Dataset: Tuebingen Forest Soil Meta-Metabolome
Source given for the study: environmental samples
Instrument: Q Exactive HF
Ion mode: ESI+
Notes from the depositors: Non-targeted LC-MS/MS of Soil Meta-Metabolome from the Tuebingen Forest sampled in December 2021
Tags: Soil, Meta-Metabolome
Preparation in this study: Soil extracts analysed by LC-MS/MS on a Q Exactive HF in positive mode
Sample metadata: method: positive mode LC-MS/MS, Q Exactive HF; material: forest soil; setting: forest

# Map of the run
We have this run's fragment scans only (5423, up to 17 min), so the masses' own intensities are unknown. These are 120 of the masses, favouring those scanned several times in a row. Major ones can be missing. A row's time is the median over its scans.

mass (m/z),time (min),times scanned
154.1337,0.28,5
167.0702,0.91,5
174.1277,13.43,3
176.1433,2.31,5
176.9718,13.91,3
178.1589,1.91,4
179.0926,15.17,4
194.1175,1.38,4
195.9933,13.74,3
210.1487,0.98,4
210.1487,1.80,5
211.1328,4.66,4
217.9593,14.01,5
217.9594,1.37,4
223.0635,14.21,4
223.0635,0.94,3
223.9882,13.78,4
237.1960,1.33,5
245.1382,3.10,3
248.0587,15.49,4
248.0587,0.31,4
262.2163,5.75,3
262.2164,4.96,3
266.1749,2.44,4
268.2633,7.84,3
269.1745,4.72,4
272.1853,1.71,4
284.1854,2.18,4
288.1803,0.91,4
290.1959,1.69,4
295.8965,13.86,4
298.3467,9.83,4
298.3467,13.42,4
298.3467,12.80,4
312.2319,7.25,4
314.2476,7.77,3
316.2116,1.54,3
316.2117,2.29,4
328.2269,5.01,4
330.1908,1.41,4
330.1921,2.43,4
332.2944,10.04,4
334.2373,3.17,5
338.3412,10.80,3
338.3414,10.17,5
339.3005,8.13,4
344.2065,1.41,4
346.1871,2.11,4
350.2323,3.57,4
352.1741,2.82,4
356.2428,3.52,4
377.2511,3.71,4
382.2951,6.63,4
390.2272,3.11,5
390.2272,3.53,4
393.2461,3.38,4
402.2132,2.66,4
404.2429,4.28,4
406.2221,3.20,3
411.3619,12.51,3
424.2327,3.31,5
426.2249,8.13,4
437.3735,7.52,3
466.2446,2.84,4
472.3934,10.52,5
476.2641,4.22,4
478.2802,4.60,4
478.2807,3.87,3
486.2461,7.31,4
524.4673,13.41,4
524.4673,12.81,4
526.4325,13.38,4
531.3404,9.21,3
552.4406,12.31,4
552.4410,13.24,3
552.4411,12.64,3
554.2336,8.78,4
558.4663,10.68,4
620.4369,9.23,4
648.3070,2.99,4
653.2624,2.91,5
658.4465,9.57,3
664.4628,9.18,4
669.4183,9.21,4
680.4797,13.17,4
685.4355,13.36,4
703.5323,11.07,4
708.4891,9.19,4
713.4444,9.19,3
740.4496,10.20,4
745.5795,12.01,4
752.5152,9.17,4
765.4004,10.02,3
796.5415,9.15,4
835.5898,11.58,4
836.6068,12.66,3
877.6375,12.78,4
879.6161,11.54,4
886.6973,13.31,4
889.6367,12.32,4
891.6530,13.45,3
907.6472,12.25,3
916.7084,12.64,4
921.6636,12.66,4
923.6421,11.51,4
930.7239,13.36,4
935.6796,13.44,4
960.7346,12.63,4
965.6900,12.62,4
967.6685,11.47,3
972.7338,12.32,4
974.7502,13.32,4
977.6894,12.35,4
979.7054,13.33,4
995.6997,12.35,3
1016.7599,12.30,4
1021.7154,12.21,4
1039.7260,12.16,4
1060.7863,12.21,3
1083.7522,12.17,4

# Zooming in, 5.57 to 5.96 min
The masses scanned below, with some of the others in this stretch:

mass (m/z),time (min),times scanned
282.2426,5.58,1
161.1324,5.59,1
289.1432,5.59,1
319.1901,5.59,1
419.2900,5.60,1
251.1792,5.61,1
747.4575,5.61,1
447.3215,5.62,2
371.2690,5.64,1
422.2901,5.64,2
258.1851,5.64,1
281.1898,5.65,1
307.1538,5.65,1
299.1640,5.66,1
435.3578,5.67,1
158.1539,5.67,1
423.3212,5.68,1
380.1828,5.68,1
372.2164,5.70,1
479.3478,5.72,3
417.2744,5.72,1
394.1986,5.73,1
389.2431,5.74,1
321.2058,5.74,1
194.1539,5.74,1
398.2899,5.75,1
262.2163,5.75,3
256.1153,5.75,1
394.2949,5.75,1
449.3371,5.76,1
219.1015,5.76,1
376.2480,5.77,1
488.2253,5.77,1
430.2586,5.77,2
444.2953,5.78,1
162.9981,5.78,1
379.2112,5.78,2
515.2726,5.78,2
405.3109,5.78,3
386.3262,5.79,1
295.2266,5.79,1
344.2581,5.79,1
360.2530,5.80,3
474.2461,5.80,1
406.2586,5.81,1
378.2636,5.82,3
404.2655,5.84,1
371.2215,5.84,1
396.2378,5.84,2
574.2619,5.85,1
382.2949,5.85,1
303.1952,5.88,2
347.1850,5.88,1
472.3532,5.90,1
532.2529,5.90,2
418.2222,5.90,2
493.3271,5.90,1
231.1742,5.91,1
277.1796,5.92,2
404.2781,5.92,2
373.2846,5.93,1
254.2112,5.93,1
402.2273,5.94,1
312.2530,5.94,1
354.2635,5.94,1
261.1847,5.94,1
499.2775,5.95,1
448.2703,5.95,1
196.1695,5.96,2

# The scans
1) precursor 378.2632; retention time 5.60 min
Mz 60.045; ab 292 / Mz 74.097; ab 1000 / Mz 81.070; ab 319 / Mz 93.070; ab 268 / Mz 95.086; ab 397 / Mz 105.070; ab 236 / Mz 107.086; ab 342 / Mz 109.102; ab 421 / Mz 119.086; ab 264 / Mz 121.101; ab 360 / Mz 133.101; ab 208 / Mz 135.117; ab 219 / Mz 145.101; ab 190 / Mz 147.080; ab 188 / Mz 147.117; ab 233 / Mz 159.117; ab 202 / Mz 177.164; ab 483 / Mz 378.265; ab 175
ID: Ion formula C22H36NO4+; adduct and structure open. Confidence 1.00.
Fragment ions: 60.045 C2H6NO+ | 74.097 C4H12N+ | 81.070 C6H9+ | 93.070 C7H9+ | 95.086 C7H11+ | 105.070 C8H9+ | 107.086 C8H11+ | 109.102 C8H13+ | 119.086 C9H11+ | 147.080 C10H11O+ | 177.164 C13H21+ | 378.265 C22H36NO4+ (precursor)

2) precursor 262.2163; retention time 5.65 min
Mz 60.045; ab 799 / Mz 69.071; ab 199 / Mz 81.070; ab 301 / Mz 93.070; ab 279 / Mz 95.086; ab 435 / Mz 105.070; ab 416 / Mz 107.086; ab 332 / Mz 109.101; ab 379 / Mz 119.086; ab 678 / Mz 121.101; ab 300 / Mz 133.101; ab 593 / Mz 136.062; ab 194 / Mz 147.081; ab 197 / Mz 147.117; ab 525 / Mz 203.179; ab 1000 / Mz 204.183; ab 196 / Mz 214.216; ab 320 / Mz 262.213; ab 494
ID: Ion formula C17H28NO+; adduct and structure open. Confidence 0.99.
Fragment ions: 60.045 C2H6NO+ | 69.071 C5H9+ | 81.070 C6H9+ | 93.070 C7H9+ | 95.086 C7H11+ | 105.070 C8H9+ | 107.086 C8H11+ | 109.101 C8H13+ | 119.086 C9H11+ | 147.081 C10H11O+ | 203.179 C15H23+ (C2H5NO lost)

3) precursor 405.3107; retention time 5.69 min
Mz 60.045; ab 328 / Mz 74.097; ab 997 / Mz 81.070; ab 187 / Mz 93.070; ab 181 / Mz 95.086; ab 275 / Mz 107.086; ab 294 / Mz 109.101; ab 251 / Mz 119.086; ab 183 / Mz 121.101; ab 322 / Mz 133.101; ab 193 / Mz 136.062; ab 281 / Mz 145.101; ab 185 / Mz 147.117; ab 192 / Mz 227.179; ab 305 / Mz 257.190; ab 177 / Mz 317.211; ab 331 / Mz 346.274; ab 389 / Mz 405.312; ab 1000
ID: Ion formula probably C24H41N2O3+. Another ion of the same compound would help confirm this. Confidence 0.88.
Fragment ions: 60.045 C2H6NO+ | 74.097 C4H12N+ | 81.070 C6H9+ | 93.070 C7H9+ | 95.086 C7H11+ | 107.086 C8H11+ | 109.101 C8H13+ | 119.086 C9H11+ | 227.179 C17H23+ | 257.190 C18H25O+ | 317.211 C20H29O3+ (C4H12N2 lost) | 346.274 C22H36NO2+ (C2H5NO lost) | 405.312 C24H41N2O3+ (precursor)

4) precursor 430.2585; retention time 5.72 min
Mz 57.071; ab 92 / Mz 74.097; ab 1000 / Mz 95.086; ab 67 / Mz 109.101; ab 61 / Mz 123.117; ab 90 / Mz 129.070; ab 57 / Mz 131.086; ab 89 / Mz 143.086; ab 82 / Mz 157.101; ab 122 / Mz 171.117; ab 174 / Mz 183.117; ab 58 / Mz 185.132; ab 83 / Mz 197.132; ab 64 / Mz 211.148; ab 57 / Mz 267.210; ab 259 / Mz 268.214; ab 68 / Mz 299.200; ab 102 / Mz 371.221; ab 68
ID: Precursor ion composition C25H36NO5+; no structure assigned.
Fragment ions: 57.071 C4H9+ | 74.097 C4H12N+ | 95.086 C7H11+ | 109.101 C8H13+ | 129.070 C10H9+ | 143.086 C11H11+ | 183.117 C14H15+ | 185.132 C14H17+ | 197.132 C15H17+ | 211.148 C16H19+ | 267.210 C20H27+ | 299.200 C20H27O2+ | 371.221 C23H31O4+ (C2H5NO lost)

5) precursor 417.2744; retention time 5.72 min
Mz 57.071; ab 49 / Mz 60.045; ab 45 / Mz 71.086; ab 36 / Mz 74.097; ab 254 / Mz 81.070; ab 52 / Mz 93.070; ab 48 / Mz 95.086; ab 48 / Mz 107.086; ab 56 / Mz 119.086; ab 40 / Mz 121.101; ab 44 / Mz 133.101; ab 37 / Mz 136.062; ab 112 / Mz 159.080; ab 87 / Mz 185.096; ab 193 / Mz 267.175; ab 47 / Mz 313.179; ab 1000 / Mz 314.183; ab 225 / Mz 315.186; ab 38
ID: Ion formula C24H37N2O4+; adduct and structure open. Another ion of the same compound would help confirm this. Confidence 0.90.
Fragment ions: 57.071 C4H9+ | 60.045 C2H6NO+ | 74.097 C4H12N+ | 81.070 C6H9+ | 93.070 C7H9+ | 95.086 C7H11+ | 107.086 C8H11+ | 119.086 C9H11+ | 159.080 C11H11O+ | 185.096 C13H13O+ | 267.175 C19H23O+ | 313.179 C20H25O3+

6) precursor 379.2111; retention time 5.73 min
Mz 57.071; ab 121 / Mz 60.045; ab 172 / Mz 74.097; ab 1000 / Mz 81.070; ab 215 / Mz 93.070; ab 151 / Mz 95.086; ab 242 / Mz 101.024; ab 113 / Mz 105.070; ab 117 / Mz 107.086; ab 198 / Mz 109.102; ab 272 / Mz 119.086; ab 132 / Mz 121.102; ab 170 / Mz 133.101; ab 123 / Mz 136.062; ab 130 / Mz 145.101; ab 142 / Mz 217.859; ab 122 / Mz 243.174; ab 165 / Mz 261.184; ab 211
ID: Ion C21H31O6+, likely [M+H]+ of C21H30O6; structure open. Confidence 0.76.
Fragment ions: 57.071 C4H9+ | 81.070 C6H9+ | 93.070 C7H9+ | 95.086 C7H11+ | 101.024 C4H5O3+ | 105.070 C8H9+ | 107.086 C8H11+ | 109.102 C8H13+ | 119.086 C9H11+ | 243.174 C17H23O+ | 261.184 C17H25O2+

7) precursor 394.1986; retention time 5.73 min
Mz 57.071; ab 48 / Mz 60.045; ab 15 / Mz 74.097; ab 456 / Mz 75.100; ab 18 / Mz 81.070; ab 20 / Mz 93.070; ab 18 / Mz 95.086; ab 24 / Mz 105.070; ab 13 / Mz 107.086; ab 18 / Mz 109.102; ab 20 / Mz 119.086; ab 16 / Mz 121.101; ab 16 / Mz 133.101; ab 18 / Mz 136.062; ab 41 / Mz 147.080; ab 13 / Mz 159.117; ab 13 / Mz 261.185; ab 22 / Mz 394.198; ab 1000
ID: Ion formula C22H29NNaO4+; adduct and structure open. Another ion of the same compound would help confirm this. Confidence 0.94.
Fragment ions: 57.071 C4H9+ | 74.097 C4H12N+ | 81.070 C6H9+ | 95.086 C7H11+ | 109.102 C8H13+ | 261.185 C17H25O2+ | 394.198 C22H29NNaO4+ (precursor)

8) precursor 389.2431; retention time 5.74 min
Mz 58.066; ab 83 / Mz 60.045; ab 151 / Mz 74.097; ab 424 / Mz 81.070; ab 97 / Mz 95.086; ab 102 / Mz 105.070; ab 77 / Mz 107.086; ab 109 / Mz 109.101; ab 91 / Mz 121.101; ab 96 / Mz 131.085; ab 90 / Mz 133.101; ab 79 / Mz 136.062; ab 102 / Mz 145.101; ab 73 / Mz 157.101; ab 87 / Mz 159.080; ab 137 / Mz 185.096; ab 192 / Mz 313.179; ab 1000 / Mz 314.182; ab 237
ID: Ion formula probably C22H33N2O4+. Another ion of the same compound would help confirm this. Confidence 0.89.
Fragment ions: 58.066 C3H8N+ | 60.045 C2H6NO+ | 74.097 C4H12N+ | 81.070 C6H9+ | 95.086 C7H11+ | 105.070 C8H9+ | 107.086 C8H11+ | 109.101 C8H13+ | 159.080 C11H11O+ | 185.096 C13H13O+ | 313.179 C20H25O3+ (C2H8N2O lost)

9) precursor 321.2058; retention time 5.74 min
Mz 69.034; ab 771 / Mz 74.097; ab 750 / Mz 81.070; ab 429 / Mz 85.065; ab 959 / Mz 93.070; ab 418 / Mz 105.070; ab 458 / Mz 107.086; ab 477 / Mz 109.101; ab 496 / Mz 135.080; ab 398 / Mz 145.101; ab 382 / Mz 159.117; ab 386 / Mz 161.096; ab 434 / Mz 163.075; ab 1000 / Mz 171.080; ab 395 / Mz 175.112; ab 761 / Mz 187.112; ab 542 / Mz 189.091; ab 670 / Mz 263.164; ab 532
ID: Ion C19H29O4+, likely [M+H]+ of C19H28O4; structure open. Confidence 0.81.
Fragment ions: 69.034 C4H5O+ | 81.070 C6H9+ | 85.065 C5H9O+ | 93.070 C7H9+ | 105.070 C8H9+ | 107.086 C8H11+ | 109.101 C8H13+ | 135.080 C9H11O+ | 161.096 C11H13O+ | 163.075 C10H11O2+ | 171.080 C12H11O+ | 175.112 C12H15O+ | 187.112 C13H15O+ | 189.091 C12H13O2+ | 263.164 C16H23O3+ (C3H6O lost)

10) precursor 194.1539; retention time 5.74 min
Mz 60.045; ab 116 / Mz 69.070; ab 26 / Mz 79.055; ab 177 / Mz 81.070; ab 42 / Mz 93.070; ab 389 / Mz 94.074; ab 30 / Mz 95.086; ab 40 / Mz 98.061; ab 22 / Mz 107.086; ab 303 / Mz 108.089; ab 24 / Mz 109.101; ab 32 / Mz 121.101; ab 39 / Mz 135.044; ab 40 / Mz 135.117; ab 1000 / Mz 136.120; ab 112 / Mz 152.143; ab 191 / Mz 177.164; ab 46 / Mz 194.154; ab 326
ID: Ion formula C12H20NO+; adduct and structure open. Confidence 0.99.
Fragment ions: 60.045 C2H6NO+ | 79.055 C6H7+ | 81.070 C6H9+ | 93.070 C7H9+ | 95.086 C7H11+ (C5H9NO lost) | 107.086 C8H11+ (C4H9NO lost) | 152.143 C10H18N+ (C2H2O lost) | 194.154 C12H20NO+ (precursor)

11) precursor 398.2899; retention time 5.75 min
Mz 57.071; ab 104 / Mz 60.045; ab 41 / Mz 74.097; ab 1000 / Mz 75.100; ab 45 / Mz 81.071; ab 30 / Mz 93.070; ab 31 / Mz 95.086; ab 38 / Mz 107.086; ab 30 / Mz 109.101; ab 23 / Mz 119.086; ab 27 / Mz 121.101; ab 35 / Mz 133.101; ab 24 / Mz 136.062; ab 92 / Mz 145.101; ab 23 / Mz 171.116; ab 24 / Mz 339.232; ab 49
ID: Ion formula C22H40NO5+; adduct and structure open. Confidence 0.96.
Fragment ions: 57.071 C4H9+ | 60.045 C2H6NO+ | 74.097 C4H12N+

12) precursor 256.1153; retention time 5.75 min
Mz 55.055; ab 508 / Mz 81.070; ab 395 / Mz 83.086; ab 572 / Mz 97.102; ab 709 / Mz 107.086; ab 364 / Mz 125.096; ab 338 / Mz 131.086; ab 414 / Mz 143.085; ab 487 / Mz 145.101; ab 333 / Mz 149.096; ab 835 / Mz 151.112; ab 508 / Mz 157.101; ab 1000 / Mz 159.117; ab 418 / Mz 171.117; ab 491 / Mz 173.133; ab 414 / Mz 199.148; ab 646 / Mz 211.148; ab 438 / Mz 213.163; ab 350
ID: Ion formula probably C10H19NNaO5+. The call may need more than this one scan. Some main peaks are unassigned, so the spectrum may be mixed.

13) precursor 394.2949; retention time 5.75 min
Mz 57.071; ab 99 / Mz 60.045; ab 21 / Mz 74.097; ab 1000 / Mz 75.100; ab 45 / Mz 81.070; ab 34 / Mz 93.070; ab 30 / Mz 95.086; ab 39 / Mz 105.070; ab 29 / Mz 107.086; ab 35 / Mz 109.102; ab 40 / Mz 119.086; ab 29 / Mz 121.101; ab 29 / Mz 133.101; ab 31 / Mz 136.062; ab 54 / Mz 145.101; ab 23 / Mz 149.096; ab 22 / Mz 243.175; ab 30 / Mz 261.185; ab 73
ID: Ion formula C23H40NO4+; adduct and structure open. Confidence 0.94.
Fragment ions: 57.071 C4H9+ | 74.097 C4H12N+ | 109.102 C8H13+ | 261.185 C17H25O2+

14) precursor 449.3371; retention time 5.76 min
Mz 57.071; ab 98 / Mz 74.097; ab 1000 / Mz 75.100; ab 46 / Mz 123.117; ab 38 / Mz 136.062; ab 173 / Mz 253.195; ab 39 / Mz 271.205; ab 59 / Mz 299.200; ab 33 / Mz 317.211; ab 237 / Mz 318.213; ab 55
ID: Candidate ion formulas, none certain: C26H45N2O4+, score 0.56. If right, neutral C26H44N2O4, [M+H]+. Assuming C26H45N2O4+: peaks explained: 317.211 C20H29O3+, 271.205 C19H27O+, 74.097 C4H12N+, 57.071 C4H9+. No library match.

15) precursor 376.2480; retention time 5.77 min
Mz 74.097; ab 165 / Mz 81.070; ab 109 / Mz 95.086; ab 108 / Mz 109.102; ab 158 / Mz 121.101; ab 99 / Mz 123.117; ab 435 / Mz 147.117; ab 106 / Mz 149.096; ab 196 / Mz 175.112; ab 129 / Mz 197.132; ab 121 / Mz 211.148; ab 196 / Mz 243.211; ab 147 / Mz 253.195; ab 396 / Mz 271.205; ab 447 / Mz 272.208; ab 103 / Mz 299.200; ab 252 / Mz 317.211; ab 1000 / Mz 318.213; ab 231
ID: Ion formula C22H34NO4+; adduct and structure open. Confidence 0.99. Class: Prenol lipids.
Fragment ions: 74.097 C4H12N+ | 81.070 C6H9+ | 95.086 C7H11+ | 109.102 C8H13+ | 149.096 C10H13O+ | 175.112 C12H15O+ | 197.132 C15H17+ | 211.148 C16H19+ | 243.211 C18H27+ | 253.195 C19H25+ | 271.205 C19H27O+ | 299.200 C20H27O2+ (C2H7NO2 lost) | 317.211 C20H29O3+ (C2H5NO lost)

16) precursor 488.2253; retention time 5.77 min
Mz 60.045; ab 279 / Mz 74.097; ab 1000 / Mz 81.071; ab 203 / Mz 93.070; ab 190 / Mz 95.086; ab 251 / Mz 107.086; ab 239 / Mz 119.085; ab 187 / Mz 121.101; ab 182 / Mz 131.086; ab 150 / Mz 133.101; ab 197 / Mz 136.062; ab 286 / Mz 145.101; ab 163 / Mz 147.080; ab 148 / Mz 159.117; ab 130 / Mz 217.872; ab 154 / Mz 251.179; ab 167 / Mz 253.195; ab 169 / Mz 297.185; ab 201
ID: Fragments with one fitting formula: 119.085 C9H11+, 107.086 C8H11+, 95.086 C7H11+, 93.070 C7H9+. Formula: undetermined. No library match.

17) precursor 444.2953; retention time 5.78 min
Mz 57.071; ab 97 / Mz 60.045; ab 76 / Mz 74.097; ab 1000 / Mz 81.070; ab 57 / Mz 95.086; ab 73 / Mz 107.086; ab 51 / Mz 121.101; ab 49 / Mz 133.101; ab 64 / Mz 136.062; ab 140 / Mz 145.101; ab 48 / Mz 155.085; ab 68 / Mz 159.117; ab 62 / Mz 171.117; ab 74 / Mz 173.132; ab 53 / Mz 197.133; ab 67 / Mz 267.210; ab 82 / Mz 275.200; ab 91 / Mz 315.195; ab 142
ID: Fragments with one fitting formula: 155.085 C12H11+, 107.086 C8H11+, 95.086 C7H11+, 81.070 C6H9+, 74.097 C4H12N+. Formula: undetermined. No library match.

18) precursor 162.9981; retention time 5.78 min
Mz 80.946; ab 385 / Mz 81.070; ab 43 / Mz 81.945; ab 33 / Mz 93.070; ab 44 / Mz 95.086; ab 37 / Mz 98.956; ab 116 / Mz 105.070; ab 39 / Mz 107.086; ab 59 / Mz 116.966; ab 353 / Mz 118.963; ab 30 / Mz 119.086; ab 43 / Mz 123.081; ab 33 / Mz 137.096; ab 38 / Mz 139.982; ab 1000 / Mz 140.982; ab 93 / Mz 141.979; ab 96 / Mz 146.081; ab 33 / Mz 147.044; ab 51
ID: Reads as inorganic or metal-containing ion. Confidence 0.80.

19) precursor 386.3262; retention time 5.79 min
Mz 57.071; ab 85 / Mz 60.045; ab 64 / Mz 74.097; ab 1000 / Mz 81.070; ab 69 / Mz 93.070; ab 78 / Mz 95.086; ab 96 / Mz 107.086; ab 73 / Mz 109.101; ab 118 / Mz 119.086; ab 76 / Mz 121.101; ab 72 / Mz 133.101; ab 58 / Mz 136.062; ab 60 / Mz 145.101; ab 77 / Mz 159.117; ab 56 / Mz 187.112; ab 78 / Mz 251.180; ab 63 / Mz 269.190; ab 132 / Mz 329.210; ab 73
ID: Ion formula probably C22H44NO4+. Another ion of the same compound would help confirm this. Confidence 0.52.
Fragment ions: 57.071 C4H9+ | 60.045 C2H6NO+ | 74.097 C4H12N+ | 81.070 C6H9+ | 93.070 C7H9+ | 95.086 C7H11+ | 107.086 C8H11+ | 109.101 C8H13+ | 119.086 C9H11+ | 187.112 C13H15O+

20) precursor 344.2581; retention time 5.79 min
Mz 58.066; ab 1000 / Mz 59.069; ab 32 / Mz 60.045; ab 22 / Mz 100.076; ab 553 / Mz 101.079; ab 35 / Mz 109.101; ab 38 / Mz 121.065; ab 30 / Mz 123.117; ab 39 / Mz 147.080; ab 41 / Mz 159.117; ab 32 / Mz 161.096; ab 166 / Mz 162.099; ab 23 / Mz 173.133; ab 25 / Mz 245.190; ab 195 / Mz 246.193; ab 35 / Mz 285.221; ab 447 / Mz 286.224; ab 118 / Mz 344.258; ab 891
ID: Ion formula C22H34NO2+; adduct and structure open. Confidence 0.95.
Fragment ions: 58.066 C3H8N+ | 100.076 C5H10NO+ | 147.080 C10H11O+ | 161.096 C11H13O+ | 245.190 C17H25O+ (C5H9NO lost) | 285.221 C20H29O+ (C2H5NO lost) | 344.258 C22H34NO2+ (precursor)

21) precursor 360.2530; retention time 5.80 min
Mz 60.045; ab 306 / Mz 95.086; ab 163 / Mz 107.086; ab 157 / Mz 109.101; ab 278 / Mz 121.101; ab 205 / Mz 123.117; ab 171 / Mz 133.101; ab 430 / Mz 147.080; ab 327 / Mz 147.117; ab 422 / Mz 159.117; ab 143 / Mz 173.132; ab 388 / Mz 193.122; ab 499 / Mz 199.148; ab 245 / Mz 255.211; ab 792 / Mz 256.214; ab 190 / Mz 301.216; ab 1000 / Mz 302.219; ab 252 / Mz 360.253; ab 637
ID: Ion C22H34NO3+, likely [M+H]+ of C22H33NO3; structure open. Confidence 0.97. Class: Prenol lipids.
Fragment ions: 60.045 C2H6NO+ | 95.086 C7H11+ | 107.086 C8H11+ | 109.101 C8H13+ | 147.080 C10H11O+ | 193.122 C12H17O2+ | 199.148 C15H19+ | 255.211 C19H27+ | 301.216 C20H29O2+ (C2H5NO lost) | 360.253 C22H34NO3+ (precursor)

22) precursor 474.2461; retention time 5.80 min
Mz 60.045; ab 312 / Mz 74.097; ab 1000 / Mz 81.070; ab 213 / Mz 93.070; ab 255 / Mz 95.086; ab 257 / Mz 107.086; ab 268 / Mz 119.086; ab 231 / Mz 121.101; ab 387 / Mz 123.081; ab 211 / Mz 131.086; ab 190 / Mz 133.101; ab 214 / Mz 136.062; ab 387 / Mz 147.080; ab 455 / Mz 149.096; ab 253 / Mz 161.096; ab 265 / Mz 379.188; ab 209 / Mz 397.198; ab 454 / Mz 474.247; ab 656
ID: Ion formula probably C24H37NNaO7+. Another ion of the same compound would help confirm this. Confidence 0.80.
Fragment ions: 60.045 C2H6NO+ | 74.097 C4H12N+ | 81.070 C6H9+ | 93.070 C7H9+ | 95.086 C7H11+ | 107.086 C8H11+ | 119.086 C9H11+ | 123.081 C8H11O+ | 147.080 C10H11O+ | 149.096 C10H13O+ | 161.096 C11H13O+ | 397.198 C22H30NaO5+ (C2H7NO2 lost) | 474.247 C24H37NNaO7+ (precursor)

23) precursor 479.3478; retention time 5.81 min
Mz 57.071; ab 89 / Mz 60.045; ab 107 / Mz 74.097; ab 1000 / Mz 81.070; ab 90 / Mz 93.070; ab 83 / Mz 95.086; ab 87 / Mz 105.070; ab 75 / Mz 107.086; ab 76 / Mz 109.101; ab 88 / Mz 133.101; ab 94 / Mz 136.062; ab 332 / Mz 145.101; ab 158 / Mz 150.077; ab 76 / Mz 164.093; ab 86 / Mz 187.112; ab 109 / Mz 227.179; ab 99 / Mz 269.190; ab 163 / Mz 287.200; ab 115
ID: Fragments with one fitting formula: 164.093 C7H10N5+, 150.077 C6H8N5+, 109.101 C8H13+, 107.086 C8H11+, 105.070 C8H9+, 95.086 C7H11+, 93.070 C7H9+, 81.070 C6H9+, 74.097 C4H12N+. Formula: undetermined. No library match.

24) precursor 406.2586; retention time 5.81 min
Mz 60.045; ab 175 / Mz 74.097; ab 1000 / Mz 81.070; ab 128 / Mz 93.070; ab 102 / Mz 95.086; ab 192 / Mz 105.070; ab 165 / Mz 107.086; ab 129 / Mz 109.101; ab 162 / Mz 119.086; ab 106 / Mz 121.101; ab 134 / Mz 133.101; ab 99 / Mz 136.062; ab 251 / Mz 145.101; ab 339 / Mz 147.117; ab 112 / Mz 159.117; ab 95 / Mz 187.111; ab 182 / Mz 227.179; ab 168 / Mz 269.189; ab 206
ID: Ion formula probably C23H36NO5+. Confidence 0.88.
Fragment ions: 60.045 C2H6NO+ | 74.097 C4H12N+ | 81.070 C6H9+ | 93.070 C7H9+ | 95.086 C7H11+ | 105.070 C8H9+ | 107.086 C8H11+ | 109.101 C8H13+ | 119.086 C9H11+ | 187.111 C13H15O+ | 227.179 C17H23+

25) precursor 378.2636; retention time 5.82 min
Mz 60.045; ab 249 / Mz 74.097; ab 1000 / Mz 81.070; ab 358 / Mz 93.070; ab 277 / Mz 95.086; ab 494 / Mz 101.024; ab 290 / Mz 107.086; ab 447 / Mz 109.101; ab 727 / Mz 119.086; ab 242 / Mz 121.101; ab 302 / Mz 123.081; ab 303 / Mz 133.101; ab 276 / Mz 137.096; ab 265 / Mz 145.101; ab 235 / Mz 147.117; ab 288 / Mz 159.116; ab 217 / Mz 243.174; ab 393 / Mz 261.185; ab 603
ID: Ion formula C22H36NO4+; adduct and structure open. Confidence 1.00.
Fragment ions: 60.045 C2H6NO+ | 74.097 C4H12N+ | 81.070 C6H9+ | 93.070 C7H9+ | 95.086 C7H11+ | 101.024 C4H5O3+ | 107.086 C8H11+ | 109.101 C8H13+ | 119.086 C9H11+ | 123.081 C8H11O+ | 137.096 C9H13O+ | 243.174 C17H23O+ | 261.185 C17H25O2+

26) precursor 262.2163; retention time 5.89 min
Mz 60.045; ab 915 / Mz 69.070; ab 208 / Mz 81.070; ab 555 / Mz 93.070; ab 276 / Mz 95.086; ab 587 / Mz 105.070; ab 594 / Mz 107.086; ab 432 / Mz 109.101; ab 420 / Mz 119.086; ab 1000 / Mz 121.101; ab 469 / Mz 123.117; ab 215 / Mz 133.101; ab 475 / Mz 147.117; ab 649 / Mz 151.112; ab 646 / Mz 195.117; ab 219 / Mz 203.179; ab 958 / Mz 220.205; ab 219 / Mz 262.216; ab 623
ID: Ion formula C17H28NO+; adduct and structure open. Confidence 0.99.
Fragment ions: 60.045 C2H6NO+ | 69.070 C5H9+ | 81.070 C6H9+ | 93.070 C7H9+ | 95.086 C7H11+ | 105.070 C8H9+ | 107.086 C8H11+ | 109.101 C8H13+ | 119.086 C9H11+ | 151.112 C10H15O+ | 203.179 C15H23+ (C2H5NO lost) | 262.216 C17H28NO+ (precursor)

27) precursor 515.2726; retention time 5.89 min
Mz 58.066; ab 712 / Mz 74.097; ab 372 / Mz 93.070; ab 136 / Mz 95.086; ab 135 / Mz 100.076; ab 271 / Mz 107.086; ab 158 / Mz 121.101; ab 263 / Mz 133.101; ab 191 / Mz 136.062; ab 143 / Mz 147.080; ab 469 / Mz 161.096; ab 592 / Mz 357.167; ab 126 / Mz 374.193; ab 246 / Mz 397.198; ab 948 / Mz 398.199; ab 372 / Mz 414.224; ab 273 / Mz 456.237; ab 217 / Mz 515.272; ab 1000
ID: Fragments with one fitting formula: 161.096 C11H13O+, 147.080 C10H11O+, 107.086 C8H11+, 100.076 C5H10NO+, 95.086 C7H11+, 93.070 C7H9+. Formula: undetermined. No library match.

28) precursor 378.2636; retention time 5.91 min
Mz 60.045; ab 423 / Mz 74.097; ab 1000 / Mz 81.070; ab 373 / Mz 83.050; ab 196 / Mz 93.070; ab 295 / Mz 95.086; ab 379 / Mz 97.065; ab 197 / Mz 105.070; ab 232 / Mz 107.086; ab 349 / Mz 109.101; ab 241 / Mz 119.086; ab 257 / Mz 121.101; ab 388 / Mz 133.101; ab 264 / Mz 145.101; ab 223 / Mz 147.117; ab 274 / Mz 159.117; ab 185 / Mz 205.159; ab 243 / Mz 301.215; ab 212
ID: Ion formula C22H36NO4+; adduct and structure open. Confidence 1.00.
Fragment ions: 60.045 C2H6NO+ | 74.097 C4H12N+ | 81.070 C6H9+ | 83.050 C5H7O+ | 93.070 C7H9+ | 95.086 C7H11+ | 97.065 C6H9O+ | 105.070 C8H9+ | 107.086 C8H11+ | 109.101 C8H13+ | 119.086 C9H11+ | 205.159 C14H21O+

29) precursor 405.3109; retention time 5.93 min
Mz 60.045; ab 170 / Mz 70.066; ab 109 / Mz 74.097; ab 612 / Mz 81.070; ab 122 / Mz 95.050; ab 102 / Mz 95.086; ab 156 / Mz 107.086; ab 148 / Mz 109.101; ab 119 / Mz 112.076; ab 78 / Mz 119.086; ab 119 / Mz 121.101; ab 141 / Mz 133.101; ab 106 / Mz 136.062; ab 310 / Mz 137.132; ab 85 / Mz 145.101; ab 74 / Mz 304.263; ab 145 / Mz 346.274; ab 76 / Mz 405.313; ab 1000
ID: Ion formula C24H41N2O3+; adduct and structure open. Another ion of the same compound would help confirm this. Confidence 0.96.
Fragment ions: 60.045 C2H6NO+ | 70.066 C4H8N+ | 74.097 C4H12N+ | 81.070 C6H9+ | 95.050 C6H7O+ | 95.086 C7H11+ | 107.086 C8H11+ | 109.101 C8H13+ | 112.076 C6H10NO+ | 119.086 C9H11+ | 137.132 C10H17+ | 304.263 C20H34NO+ | 346.274 C22H36NO2+ (C2H5NO lost) | 405.313 C24H41N2O3+ (precursor)

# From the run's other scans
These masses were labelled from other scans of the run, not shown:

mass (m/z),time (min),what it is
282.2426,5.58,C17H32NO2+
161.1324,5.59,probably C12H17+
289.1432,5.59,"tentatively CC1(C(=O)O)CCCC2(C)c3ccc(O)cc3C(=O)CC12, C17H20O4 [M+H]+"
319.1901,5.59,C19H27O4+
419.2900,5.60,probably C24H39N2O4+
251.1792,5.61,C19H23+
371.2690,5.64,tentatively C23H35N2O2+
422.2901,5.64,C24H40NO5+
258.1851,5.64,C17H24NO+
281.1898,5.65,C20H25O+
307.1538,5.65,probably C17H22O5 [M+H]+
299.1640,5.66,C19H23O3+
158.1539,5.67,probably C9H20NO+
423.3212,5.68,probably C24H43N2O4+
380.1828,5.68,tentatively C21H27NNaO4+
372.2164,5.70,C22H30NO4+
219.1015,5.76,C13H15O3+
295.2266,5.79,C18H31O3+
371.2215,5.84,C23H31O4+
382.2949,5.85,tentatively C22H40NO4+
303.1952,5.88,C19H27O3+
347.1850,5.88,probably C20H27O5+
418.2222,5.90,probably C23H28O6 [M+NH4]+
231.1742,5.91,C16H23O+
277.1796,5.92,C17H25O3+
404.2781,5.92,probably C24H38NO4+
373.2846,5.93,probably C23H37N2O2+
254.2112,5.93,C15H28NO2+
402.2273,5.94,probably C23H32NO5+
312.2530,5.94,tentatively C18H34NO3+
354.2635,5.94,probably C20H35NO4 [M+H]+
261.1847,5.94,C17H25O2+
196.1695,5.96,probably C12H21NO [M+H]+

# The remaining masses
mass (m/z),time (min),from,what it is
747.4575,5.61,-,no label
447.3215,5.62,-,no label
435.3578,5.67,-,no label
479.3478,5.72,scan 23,no label
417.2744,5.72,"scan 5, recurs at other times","probably C24H37N2O4+ (perhaps background, or a peak's tail)"
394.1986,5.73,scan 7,probably C22H29NNaO4+
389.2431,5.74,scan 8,tentatively C22H33N2O4+
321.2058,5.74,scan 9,probably C19H28O4 [M+H]+
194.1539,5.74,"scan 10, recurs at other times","C12H20NO+ (perhaps background, or a peak's tail)"
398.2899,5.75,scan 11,C22H40NO5+
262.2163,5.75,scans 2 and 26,C17H28NO+
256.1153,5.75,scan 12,tentatively C10H19NNaO5+ (the spectrum may be mixed)
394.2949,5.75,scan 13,C23H40NO4+
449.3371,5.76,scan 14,no label
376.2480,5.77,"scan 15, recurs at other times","C22H34NO4+ (perhaps background, or a peak's tail)"
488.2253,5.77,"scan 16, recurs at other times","no label (perhaps background, or a peak's tail)"
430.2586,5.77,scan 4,C25H36NO5+
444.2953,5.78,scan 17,no label
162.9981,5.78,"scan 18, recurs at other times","probably an inorganic or metal-containing ion (perhaps background, or a peak's tail)"
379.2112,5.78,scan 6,probably C21H30O6 [M+H]+
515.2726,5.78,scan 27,no label
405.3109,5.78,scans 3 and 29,tentatively C24H41N2O3+
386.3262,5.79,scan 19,tentatively C22H44NO4+
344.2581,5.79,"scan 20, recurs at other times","C22H34NO2+ (perhaps background, or a peak's tail)"
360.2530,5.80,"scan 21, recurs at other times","probably C22H33NO3 [M+H]+ (perhaps background, or a peak's tail)"
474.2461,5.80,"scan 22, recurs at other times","tentatively C24H37NNaO7+ (perhaps background, or a peak's tail)"
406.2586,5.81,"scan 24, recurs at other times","tentatively C23H36NO5+ (perhaps background, or a peak's tail)"
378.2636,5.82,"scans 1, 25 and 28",C22H36NO4+
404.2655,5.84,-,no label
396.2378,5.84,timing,probably [M+NH4]+ of the molecule that gives 379.2112 (C21H30O6)
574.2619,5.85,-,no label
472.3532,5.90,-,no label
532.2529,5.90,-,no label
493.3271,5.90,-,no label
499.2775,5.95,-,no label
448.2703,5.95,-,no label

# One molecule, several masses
- At 5.78 min, 2 masses probably come from one molecule, C21H30O6: 379.2112 [M+H]+ and 396.2378 [M+NH4]+.